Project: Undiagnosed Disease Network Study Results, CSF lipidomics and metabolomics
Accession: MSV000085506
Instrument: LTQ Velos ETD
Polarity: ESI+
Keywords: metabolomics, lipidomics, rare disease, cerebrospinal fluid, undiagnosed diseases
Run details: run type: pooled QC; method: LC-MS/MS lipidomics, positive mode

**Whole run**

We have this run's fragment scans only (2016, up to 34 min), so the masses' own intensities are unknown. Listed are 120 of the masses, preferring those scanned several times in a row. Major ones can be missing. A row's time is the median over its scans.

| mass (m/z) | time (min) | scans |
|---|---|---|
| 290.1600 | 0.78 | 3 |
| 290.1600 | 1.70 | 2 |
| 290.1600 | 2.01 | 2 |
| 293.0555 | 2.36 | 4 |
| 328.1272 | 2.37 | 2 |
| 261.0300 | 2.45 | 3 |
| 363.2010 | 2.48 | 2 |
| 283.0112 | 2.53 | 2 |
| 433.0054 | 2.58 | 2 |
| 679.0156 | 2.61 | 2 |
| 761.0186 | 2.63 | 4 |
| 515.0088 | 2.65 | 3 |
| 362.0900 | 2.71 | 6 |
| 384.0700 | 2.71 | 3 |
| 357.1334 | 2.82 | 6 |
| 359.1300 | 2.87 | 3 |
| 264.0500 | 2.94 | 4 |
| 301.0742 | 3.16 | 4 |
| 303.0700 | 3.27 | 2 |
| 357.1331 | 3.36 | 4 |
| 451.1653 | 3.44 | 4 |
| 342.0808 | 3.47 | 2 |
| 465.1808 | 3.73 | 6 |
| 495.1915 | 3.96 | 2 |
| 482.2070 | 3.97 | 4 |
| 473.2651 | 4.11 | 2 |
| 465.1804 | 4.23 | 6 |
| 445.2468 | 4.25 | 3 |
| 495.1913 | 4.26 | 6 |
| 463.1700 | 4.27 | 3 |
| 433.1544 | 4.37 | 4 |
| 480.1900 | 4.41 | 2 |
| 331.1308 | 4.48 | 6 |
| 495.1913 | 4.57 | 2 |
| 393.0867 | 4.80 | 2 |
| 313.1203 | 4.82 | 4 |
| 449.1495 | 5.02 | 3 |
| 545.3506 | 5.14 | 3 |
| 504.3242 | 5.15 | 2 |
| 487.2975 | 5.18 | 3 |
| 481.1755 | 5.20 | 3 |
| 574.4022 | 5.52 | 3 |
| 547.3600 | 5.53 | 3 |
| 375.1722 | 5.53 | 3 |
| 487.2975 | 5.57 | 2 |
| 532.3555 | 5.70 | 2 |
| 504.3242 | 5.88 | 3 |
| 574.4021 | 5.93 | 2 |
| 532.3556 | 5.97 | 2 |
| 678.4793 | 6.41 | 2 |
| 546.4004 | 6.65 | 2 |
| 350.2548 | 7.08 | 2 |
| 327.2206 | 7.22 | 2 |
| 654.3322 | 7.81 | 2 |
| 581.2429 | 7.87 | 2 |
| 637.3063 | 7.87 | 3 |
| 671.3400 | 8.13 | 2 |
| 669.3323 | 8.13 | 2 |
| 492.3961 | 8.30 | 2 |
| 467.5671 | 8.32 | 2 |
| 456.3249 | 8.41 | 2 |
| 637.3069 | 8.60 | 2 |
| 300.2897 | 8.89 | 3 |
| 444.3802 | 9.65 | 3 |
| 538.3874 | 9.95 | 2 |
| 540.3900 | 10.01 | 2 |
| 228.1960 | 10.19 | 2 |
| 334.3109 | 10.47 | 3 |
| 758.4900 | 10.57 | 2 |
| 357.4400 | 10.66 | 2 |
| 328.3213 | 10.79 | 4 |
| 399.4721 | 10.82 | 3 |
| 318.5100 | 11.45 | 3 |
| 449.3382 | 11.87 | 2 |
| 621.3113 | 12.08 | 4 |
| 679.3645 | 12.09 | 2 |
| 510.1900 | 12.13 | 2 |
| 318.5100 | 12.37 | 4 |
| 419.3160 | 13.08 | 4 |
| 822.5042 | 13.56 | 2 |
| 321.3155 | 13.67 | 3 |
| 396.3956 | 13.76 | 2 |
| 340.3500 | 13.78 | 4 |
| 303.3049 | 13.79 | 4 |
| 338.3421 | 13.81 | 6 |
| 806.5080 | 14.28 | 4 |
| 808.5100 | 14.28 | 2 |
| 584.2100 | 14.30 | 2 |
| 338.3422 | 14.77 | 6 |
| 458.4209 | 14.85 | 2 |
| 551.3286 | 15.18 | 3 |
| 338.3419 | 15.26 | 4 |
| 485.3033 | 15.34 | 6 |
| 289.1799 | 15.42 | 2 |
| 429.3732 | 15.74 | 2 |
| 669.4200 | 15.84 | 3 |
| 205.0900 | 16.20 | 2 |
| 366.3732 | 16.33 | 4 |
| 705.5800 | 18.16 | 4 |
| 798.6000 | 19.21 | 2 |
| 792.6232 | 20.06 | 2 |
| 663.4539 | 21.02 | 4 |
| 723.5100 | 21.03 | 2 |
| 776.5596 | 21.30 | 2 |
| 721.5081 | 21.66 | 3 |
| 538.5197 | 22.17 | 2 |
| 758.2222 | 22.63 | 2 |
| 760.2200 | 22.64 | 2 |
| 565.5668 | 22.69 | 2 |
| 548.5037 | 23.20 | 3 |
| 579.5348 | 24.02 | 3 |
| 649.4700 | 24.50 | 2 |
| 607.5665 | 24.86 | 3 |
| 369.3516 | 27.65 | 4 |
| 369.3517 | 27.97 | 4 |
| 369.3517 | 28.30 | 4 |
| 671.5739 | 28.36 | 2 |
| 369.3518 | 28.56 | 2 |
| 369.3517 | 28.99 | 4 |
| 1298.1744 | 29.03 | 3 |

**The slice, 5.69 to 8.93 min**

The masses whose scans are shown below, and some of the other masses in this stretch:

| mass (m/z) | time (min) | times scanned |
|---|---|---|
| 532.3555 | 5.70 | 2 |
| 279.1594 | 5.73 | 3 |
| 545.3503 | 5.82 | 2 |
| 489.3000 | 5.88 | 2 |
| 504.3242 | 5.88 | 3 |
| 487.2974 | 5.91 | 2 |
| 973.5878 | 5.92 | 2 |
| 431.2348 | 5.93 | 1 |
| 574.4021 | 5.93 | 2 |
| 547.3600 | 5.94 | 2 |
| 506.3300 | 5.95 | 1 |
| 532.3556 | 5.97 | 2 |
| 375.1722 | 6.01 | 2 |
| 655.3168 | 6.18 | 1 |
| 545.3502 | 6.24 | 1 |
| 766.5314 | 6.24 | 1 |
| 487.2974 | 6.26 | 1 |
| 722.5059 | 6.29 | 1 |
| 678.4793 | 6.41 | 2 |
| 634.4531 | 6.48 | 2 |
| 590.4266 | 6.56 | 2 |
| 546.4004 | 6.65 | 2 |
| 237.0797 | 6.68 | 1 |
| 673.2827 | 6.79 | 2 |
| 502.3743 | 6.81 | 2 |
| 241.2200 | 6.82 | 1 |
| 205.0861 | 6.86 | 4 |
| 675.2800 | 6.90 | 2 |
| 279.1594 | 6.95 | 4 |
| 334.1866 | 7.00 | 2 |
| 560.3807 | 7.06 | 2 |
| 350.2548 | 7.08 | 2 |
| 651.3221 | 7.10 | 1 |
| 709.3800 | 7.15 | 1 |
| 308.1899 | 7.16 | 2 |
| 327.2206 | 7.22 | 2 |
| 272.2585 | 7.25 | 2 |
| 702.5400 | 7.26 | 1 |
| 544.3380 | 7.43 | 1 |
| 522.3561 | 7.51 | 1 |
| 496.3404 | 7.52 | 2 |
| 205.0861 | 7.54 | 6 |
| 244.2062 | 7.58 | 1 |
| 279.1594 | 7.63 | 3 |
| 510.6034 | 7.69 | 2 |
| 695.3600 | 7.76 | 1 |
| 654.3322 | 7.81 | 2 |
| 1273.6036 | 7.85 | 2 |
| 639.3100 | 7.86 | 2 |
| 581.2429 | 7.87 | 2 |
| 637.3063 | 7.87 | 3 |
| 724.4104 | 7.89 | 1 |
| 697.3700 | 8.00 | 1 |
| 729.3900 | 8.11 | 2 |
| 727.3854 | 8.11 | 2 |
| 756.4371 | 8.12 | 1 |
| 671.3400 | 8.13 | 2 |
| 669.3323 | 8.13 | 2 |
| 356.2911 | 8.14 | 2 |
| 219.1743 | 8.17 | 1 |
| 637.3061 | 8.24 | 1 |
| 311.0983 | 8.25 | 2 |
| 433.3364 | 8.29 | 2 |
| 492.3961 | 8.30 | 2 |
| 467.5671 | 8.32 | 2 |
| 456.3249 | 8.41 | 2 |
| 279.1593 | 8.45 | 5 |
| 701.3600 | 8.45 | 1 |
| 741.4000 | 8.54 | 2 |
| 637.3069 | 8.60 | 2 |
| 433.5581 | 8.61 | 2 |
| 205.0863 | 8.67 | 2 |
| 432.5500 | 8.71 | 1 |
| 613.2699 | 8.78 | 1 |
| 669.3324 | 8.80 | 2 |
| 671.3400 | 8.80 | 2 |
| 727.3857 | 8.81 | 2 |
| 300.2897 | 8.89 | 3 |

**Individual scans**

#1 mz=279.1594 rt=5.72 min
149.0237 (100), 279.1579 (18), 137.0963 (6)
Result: [M+H]+ of C16H22O4; a weak lead is Dibutyl phthalate, CCCCOC(=O)c1ccccc1C(=O)OCCCC or something close to it. (p = 0.50). Class: Benzene and substituted derivatives.
Assigned peaks:
279.1579 C16H23O4+ precursor
149.0237 C8H5O3+
137.0963 C9H13O+

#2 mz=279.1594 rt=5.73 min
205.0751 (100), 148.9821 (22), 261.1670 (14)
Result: Composition C16H23O4+; not identified further. A better scan would help confirm this. Much of the strong signal is not assigned to this ion.

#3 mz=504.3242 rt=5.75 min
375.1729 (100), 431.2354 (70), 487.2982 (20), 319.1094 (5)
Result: Best ion formula, uncertain: C29H47NO4P+. (p = 0.59).
Assigned peaks:
487.2982 C29H44O4P+ loss of NH3
431.2354 C25H36O4P+ loss of C4H11N
375.1729 C21H28O4P+
319.1094 C17H20O4P+
Structure candidates for C29H43O4P [M+NH4]+, most likely first:
CC(C)(C)c1cc2c(c(C(C)(C)C)c1)OP(=O)(O)Oc1c(cc(C(C)(C)C)cc1C(C)(C)C)C2 (47%)
none of these (53%)

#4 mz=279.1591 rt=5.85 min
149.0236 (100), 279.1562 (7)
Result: [M+H]+ of C16H22O4; a weak lead is Dibutyl phthalate, CCCCOC(=O)c1ccccc1C(=O)OCCCC or something close to it. (p = 0.51). Class: Benzene and substituted derivatives.
Assigned peaks:
149.0236 C8H5O3+

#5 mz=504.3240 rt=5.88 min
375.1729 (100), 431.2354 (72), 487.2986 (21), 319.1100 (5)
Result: Best ion formula, uncertain: C29H47NO4P+. (p = 0.59).
Assigned peaks:
487.2986 C29H44O4P+ loss of NH3
431.2354 C25H36O4P+ loss of C4H11N
375.1729 C21H28O4P+
319.1100 C17H20O4P+
Structure candidates for C29H43O4P [M+NH4]+, most likely first:
CC(C)(C)c1cc2c(c(C(C)(C)C)c1)OP(=O)(O)Oc1c(cc(C(C)(C)C)cc1C(C)(C)C)C2 (47%)
none of these (53%)

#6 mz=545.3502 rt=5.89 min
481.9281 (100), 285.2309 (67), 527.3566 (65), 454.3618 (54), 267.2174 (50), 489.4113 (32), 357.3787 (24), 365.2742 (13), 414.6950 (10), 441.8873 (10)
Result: Best ion formula, uncertain: C31H50N2O4P+. This ion alone may not settle the call.

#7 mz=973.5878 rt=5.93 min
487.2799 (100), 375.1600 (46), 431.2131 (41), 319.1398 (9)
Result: Best ion formula, uncertain: C58H87O8P2+. A better scan would help confirm this.

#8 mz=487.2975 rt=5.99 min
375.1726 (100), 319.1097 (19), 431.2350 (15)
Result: [M+H]+ of C29H43O4P; best candidate, uncertain: CC(C)(C)c1cc2c(c(C(C)(C)C)c1)OP(=O)(O)Oc1c(cc(C(C)(C)C)cc1C(C)(C)C)C2. (p = 0.54). Class: Organic phosphoric acids and derivatives.
Assigned peaks:
431.2350 C25H36O4P+ loss of C4H8
375.1726 C21H28O4P+
319.1097 C17H20O4P+
Structure candidates for C29H43O4P [M+H]+, most likely first:
CC(C)(C)c1cc2c(c(C(C)(C)C)c1)OP(=O)(O)Oc1c(cc(C(C)(C)C)cc1C(C)(C)C)C2 (54%)
CC(C)(C)c1ccc2c(C(C)(C)C)c1Cc1c(C(C)(C)C)ccc(c1C(C)(C)C)OP(=O)(O)O2 (4%)
COP1(=O)Oc2c(cc(C(C)(C)C)cc2C(C)(C)C)-c2cc(C(C)(C)C)cc(C(C)(C)C)c2O1 (4%)
CC(C)(C)c1cc2c(c(C(C)(C)C)c1)Cc1c(cc(C(C)(C)C)cc1C(C)(C)C)OP(=O)(O)O2 (4%)
none of these (34%)

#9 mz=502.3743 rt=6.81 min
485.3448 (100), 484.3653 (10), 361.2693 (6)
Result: Composition C27H52NO7+; not identified further. A better scan would help confirm this.

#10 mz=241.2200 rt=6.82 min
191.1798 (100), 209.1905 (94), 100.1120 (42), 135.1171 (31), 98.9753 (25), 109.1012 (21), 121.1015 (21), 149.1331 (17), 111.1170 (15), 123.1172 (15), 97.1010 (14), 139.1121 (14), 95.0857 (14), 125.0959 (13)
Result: Not annotated.

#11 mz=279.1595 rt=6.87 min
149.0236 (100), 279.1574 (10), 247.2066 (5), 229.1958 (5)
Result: Ion C16H23O4+, likely [M+H]+ of C16H22O4; structure open. (p = 0.92).
Assigned peaks:
279.1574 C16H23O4+ precursor
149.0236 C8H5O3+
Structure candidates for C16H22O4 [M+H]+, most likely first:
Dibutyl phthalate, CCCCOC(=O)c1ccccc1C(=O)OCCCC (22%)
Diisobutyl phthalate, CC(C)COC(=O)c1ccccc1C(=O)OCC(C)C (6%)
Octyl hydrogen phthalate, CCCCCCCCOC(=O)c1ccccc1C(=O)O (5%)
none of these (67%)

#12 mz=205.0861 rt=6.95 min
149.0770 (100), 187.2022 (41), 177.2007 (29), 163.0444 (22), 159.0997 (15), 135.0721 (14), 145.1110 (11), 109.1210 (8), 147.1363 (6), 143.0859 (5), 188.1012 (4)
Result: Best ion formula, uncertain: C12H13O3+. A better scan would help confirm this. Much of the strong signal is not assigned to this ion.

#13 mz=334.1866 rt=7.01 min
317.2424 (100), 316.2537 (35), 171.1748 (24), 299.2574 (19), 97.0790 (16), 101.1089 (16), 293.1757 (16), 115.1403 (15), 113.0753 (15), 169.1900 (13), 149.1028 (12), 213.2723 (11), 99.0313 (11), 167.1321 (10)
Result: Best ion formula, uncertain: C15H28NO7+. A better scan would help confirm this.

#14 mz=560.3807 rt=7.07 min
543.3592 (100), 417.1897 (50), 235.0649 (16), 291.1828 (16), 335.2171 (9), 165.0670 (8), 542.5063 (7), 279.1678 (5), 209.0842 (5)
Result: Best ion formula, uncertain: C29H54NO9+. A better scan would help confirm this.

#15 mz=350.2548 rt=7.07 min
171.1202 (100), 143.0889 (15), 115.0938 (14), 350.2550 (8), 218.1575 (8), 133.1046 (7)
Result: Ranked ion formulas (unconfirmed): C18H40NOS2+, score 0.19.

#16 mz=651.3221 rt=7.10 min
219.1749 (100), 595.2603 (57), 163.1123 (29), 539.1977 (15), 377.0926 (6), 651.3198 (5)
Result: Neutral losses: C4H8 to 595.2603. Ranked ion formulas (unconfirmed): C30H51O15+, score 0.87. If right, neutral C30H50O15, [M+H]+. Under C30H51O15+: peaks explained: 595.2603 C26H43O15+, 539.1977 C22H35O15+, 377.0926 C11H21O14+, 219.1749 C15H23O+, 163.1123 C11H15O+.

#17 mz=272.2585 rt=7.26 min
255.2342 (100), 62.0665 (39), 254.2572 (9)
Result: Composition C16H34NO2+; not identified further.

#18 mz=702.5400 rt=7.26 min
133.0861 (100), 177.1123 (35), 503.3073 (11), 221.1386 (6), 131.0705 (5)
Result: Ion C35H76NO12+, likely [M+NH4]+ of C35H72O12; structure open. (p = 0.95). Class: Organooxygen compounds.
Assigned peaks:
503.3073 C22H47O12+
221.1386 C10H21O5+
177.1123 C8H17O4+
133.0861 C6H13O3+
131.0705 C6H11O3+
Structure candidates for C35H72O12 [M+NH4]+, most likely first:
CCCCCCCCCCCCCOCCOCCOCCOCCOCCOCCOCCOCCOCCOCCOCCO (26%)
CC(C)CCCCCCCCCCOCCOCCOCCOCCOCCOCCOCCOCCOCCOCCOCCO (11%)
none of these (63%)

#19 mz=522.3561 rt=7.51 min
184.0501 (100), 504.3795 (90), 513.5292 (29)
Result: Best ion formula, uncertain: C26H53NO7P+. Much of the strong signal is not assigned to this ion.

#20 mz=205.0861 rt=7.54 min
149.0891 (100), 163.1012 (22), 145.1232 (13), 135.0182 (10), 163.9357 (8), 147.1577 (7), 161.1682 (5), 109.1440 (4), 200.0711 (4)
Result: Best ion formula, uncertain: C12H13O3+. A better scan would help confirm this. Much of the strong signal is not assigned to this ion.

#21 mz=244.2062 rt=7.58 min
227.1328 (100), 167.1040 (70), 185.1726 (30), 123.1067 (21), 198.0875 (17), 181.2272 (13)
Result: Best ion formula, uncertain: C17H26N+.

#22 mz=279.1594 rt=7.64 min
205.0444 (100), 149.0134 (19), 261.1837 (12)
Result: Composition C16H23O4+; not identified further. A better scan would help confirm this. Much of the strong signal is not assigned to this ion.

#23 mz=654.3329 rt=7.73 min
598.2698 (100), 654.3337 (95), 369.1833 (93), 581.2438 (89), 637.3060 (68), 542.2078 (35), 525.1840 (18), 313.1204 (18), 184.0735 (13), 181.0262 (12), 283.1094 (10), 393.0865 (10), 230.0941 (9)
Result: Best ion formula, uncertain: C33H54NO8P2+. A better scan would help confirm this. (p = 0.70).
Assigned peaks:
654.3337 C33H54NO8P2+ precursor
637.3060 C33H51O8P2+ loss of NH3
598.2698 C29H46NO8P2+ loss of C4H8
581.2438 C29H43O8P2+ loss of C4H11N
542.2078 C25H38NO8P2+
393.0865 C15H23O8P2+
369.1833 C19H30O5P+
313.1204 C15H22O5P+
283.1094 C14H20O4P+
230.0941 C10H17NO3P+
184.0735 C5H15NO4P+
181.0262 C5H10O5P+

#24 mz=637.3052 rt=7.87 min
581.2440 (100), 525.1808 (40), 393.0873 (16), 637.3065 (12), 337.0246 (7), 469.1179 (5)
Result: Best ion formula, uncertain: C33H51O8P2+. This ion alone may not settle the call. (p = 0.70).
Assigned peaks:
637.3065 C33H51O8P2+ precursor
581.2440 C29H43O8P2+ loss of C4H8
525.1808 C25H35O8P2+
469.1179 C21H27O8P2+
393.0873 C15H23O8P2+
337.0246 C11H15O8P2+

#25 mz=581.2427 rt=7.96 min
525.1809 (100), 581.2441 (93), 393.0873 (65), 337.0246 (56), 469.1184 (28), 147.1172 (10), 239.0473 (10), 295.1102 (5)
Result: Neutral losses: C4H8 to 525.1809. Small ions: 147.1172 C11H15+. Ranked ion formulas (unconfirmed): C29H43O8P2+, score 0.17.

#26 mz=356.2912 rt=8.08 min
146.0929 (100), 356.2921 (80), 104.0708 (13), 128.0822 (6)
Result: Ion C19H38N3O3+, likely [M+H]+ of C19H37N3O3; structure open. (p = 0.98).
Assigned peaks:
356.2921 C19H38N3O3+ precursor
146.0929 C5H12N3O2+
128.0822 C5H10N3O+
104.0708 C4H10NO2+
Structure candidates for C19H37N3O3 [M+H]+, most likely first:
CCCCCCCCCCCCCC(=O)NC(=N)N(C)CC(=O)OC (in silico) (15%)
none of these (85%)

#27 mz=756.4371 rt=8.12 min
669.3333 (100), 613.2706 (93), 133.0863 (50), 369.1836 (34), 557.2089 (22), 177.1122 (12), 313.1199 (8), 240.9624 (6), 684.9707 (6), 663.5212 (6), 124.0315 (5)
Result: Small ions: 133.0863 C6H13O3+. Commonly read as 133.0863 (polyethylene glycol unit), though other structures fit. Ranked ion formulas (unconfirmed): C39H68NO9P2+, score 0.21.

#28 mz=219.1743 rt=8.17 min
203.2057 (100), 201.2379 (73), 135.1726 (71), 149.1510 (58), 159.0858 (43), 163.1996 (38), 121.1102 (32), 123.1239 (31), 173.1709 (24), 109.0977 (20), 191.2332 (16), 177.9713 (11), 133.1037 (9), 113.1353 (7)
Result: Best ion formula, uncertain: C15H23O+. A better scan would help confirm this.

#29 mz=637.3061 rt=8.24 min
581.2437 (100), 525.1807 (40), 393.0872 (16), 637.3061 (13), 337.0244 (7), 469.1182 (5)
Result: Neutral losses: C4H8 to 581.2437. Ranked ion formulas (unconfirmed): C29H49O15+, score 0.71. If right, neutral C29H48O15, [M+H]+. Under C29H49O15+: fragments: 581.2437 C25H41O15+, 525.1807 C21H33O15+, 469.1182 C17H25O15+, 393.0872 C11H21O15+.

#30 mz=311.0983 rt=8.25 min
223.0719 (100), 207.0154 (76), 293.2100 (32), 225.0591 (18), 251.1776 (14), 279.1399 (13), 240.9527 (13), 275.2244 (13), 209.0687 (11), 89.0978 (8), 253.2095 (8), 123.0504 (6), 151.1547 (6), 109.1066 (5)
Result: Reads as siloxane background ion. A better scan would help confirm this. (p = 0.93)

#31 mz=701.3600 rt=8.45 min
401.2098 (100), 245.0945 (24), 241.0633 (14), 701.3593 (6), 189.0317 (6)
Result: Best ion formula, uncertain: C35H59O10P2+. (p = 0.75).
Assigned peaks:
701.3593 C35H59O10P2+ precursor
401.2098 C20H34O6P+
245.0945 C11H18O4P+
241.0633 C11H14O4P+
189.0317 C7H10O4P+

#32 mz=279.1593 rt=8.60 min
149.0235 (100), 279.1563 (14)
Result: Ion C16H23O4+, likely [M+H]+ of C16H22O4; structure open. (p = 0.97).
Assigned peaks:
279.1563 C16H23O4+ precursor
149.0235 C8H5O3+

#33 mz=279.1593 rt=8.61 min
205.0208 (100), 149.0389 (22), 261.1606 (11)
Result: Composition C16H23O4+; not identified further. A better scan would help confirm this. Much of the strong signal is not assigned to this ion.

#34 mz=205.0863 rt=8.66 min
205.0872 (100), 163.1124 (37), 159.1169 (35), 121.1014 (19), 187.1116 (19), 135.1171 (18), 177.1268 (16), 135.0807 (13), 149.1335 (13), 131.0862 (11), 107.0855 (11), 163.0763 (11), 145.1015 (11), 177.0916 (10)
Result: Best ion formula, uncertain: C12H13O3+. A better scan would help confirm this.

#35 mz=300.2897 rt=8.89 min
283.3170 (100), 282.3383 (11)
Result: Composition C18H38NO2+; not identified further. Much of the strong signal is not assigned to this ion.

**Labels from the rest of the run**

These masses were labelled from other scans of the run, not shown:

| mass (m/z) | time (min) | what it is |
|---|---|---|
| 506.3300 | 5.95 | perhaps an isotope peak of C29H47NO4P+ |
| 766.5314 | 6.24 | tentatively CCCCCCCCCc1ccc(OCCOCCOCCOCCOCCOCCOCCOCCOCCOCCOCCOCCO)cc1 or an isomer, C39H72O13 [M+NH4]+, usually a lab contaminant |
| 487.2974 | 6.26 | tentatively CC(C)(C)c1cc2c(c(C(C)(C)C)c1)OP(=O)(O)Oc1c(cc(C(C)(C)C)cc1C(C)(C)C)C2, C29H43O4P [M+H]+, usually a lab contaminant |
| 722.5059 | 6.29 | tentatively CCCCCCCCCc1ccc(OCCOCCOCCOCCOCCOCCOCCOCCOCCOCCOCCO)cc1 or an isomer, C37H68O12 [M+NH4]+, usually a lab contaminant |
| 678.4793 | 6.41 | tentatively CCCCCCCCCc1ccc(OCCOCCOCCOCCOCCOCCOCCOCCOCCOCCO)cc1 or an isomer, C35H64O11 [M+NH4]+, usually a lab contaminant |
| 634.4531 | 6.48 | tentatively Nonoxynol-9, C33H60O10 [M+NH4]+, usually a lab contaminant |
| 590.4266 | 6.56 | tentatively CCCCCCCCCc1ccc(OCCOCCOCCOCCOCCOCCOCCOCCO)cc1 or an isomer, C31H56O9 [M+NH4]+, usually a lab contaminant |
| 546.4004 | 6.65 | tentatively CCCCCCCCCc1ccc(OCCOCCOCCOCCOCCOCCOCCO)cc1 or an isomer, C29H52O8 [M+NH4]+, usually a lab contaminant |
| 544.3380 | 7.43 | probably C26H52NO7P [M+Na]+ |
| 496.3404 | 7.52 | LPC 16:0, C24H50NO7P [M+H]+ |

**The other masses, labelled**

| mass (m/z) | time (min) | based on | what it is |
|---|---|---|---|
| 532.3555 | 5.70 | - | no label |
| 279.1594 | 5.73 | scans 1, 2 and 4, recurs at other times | tentatively Dibutyl phthalate or an isomer, C16H22O4 [M+H]+, usually a lab contaminant (perhaps background, or a peak's tail) |
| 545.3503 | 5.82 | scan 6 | tentatively C31H50N2O4P+ |
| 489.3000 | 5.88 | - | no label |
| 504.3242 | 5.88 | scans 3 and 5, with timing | probably [M+NH4]+ of the molecule that gives 487.2974 (C29H43O4P), usually a lab contaminant |
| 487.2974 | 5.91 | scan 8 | tentatively CC(C)(C)c1cc2c(c(C(C)(C)C)c1)OP(=O)(O)Oc1c(cc(C(C)(C)C)cc1C(C)(C)C)C2, C29H43O4P [M+H]+, usually a lab contaminant |
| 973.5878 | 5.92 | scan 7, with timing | probably [2M+H]+ of the molecule that gives 487.2974 (C29H43O4P), usually a lab contaminant |
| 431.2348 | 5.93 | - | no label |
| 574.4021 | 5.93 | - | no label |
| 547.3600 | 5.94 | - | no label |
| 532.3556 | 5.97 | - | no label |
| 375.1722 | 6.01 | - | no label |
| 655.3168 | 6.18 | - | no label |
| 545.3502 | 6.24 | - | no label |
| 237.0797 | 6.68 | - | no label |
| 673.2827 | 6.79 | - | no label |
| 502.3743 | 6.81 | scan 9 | probably C27H52NO7+, in a PEG-type series, so probably a contaminant |
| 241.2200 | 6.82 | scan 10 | no label |
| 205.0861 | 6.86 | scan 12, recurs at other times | tentatively C12H13O3+ (the spectrum may be mixed) (perhaps background, or a peak's tail) |
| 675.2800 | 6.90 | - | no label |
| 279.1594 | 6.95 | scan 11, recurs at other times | probably C16H22O4 [M+H]+ (perhaps background, or a peak's tail) |
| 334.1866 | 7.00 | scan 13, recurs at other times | tentatively C15H28NO7+ (perhaps background, or a peak's tail) |
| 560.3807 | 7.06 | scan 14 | tentatively C29H54NO9+ |
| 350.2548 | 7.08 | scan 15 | no label |
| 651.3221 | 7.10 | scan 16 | no label |
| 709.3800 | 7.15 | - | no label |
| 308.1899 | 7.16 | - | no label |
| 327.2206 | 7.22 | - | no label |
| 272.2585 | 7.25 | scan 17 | probably C16H34NO2+ |
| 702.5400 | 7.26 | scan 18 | probably C35H72O12 [M+NH4]+ |
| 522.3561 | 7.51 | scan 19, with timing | probably [M+H]+ of the molecule that gives 544.3380 (C26H52NO7P) |
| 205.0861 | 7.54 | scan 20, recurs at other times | tentatively C12H13O3+ (the spectrum may be mixed) (perhaps background, or a peak's tail) |
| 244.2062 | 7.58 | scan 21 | tentatively C17H26N+ |
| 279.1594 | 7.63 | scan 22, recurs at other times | probably C16H23O4+ (the spectrum may be mixed) (perhaps background, or a peak's tail) |
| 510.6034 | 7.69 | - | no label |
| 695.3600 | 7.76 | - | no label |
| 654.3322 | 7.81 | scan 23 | tentatively C33H54NO8P2+ |
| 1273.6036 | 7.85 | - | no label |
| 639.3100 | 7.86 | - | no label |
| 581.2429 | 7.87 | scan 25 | no label |
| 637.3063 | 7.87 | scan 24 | tentatively C33H51O8P2+ |
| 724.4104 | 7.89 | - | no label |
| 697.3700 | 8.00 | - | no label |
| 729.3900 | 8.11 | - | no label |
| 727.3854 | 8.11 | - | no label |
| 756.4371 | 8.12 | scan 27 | no label |
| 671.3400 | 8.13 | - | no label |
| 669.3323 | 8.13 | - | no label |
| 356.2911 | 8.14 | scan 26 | probably C19H37N3O3 [M+H]+ |
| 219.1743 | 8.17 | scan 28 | tentatively C15H23O+ |
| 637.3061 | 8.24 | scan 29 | no label |
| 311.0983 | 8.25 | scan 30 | probably a siloxane background ion |
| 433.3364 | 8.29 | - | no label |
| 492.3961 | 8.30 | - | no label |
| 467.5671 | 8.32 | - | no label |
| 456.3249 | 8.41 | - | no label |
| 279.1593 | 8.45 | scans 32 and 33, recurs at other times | probably C16H22O4 [M+H]+ (perhaps background, or a peak's tail) |
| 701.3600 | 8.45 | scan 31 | tentatively C35H59O10P2+ |
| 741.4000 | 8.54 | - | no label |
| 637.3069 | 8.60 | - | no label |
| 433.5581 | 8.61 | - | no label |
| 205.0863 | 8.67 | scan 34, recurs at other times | tentatively C12H13O3+ (perhaps background, or a peak's tail) |
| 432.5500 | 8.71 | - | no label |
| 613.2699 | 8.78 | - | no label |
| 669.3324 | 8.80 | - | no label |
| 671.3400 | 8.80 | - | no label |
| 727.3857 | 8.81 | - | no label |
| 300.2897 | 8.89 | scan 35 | probably C18H38NO2+ (the spectrum may be mixed) |

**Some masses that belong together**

- At 5.91 min, 3 masses probably come from one molecule, tentatively CC(C)(C)c1cc2c(c(C(C)(C)C)c1)OP(=O)(O)Oc1c(cc(C(C)(C)C)cc1C(C)(C)C)C2 (C29H43O4P), usually a lab contaminant: 487.2974 [M+H]+, 504.3242 [M+NH4]+ and 973.5878 [2M+H]+.
- At 7.43 min, 2 masses probably come from one molecule, C26H52NO7P: 544.3380 [M+Na]+ and 522.3561 [M+H]+.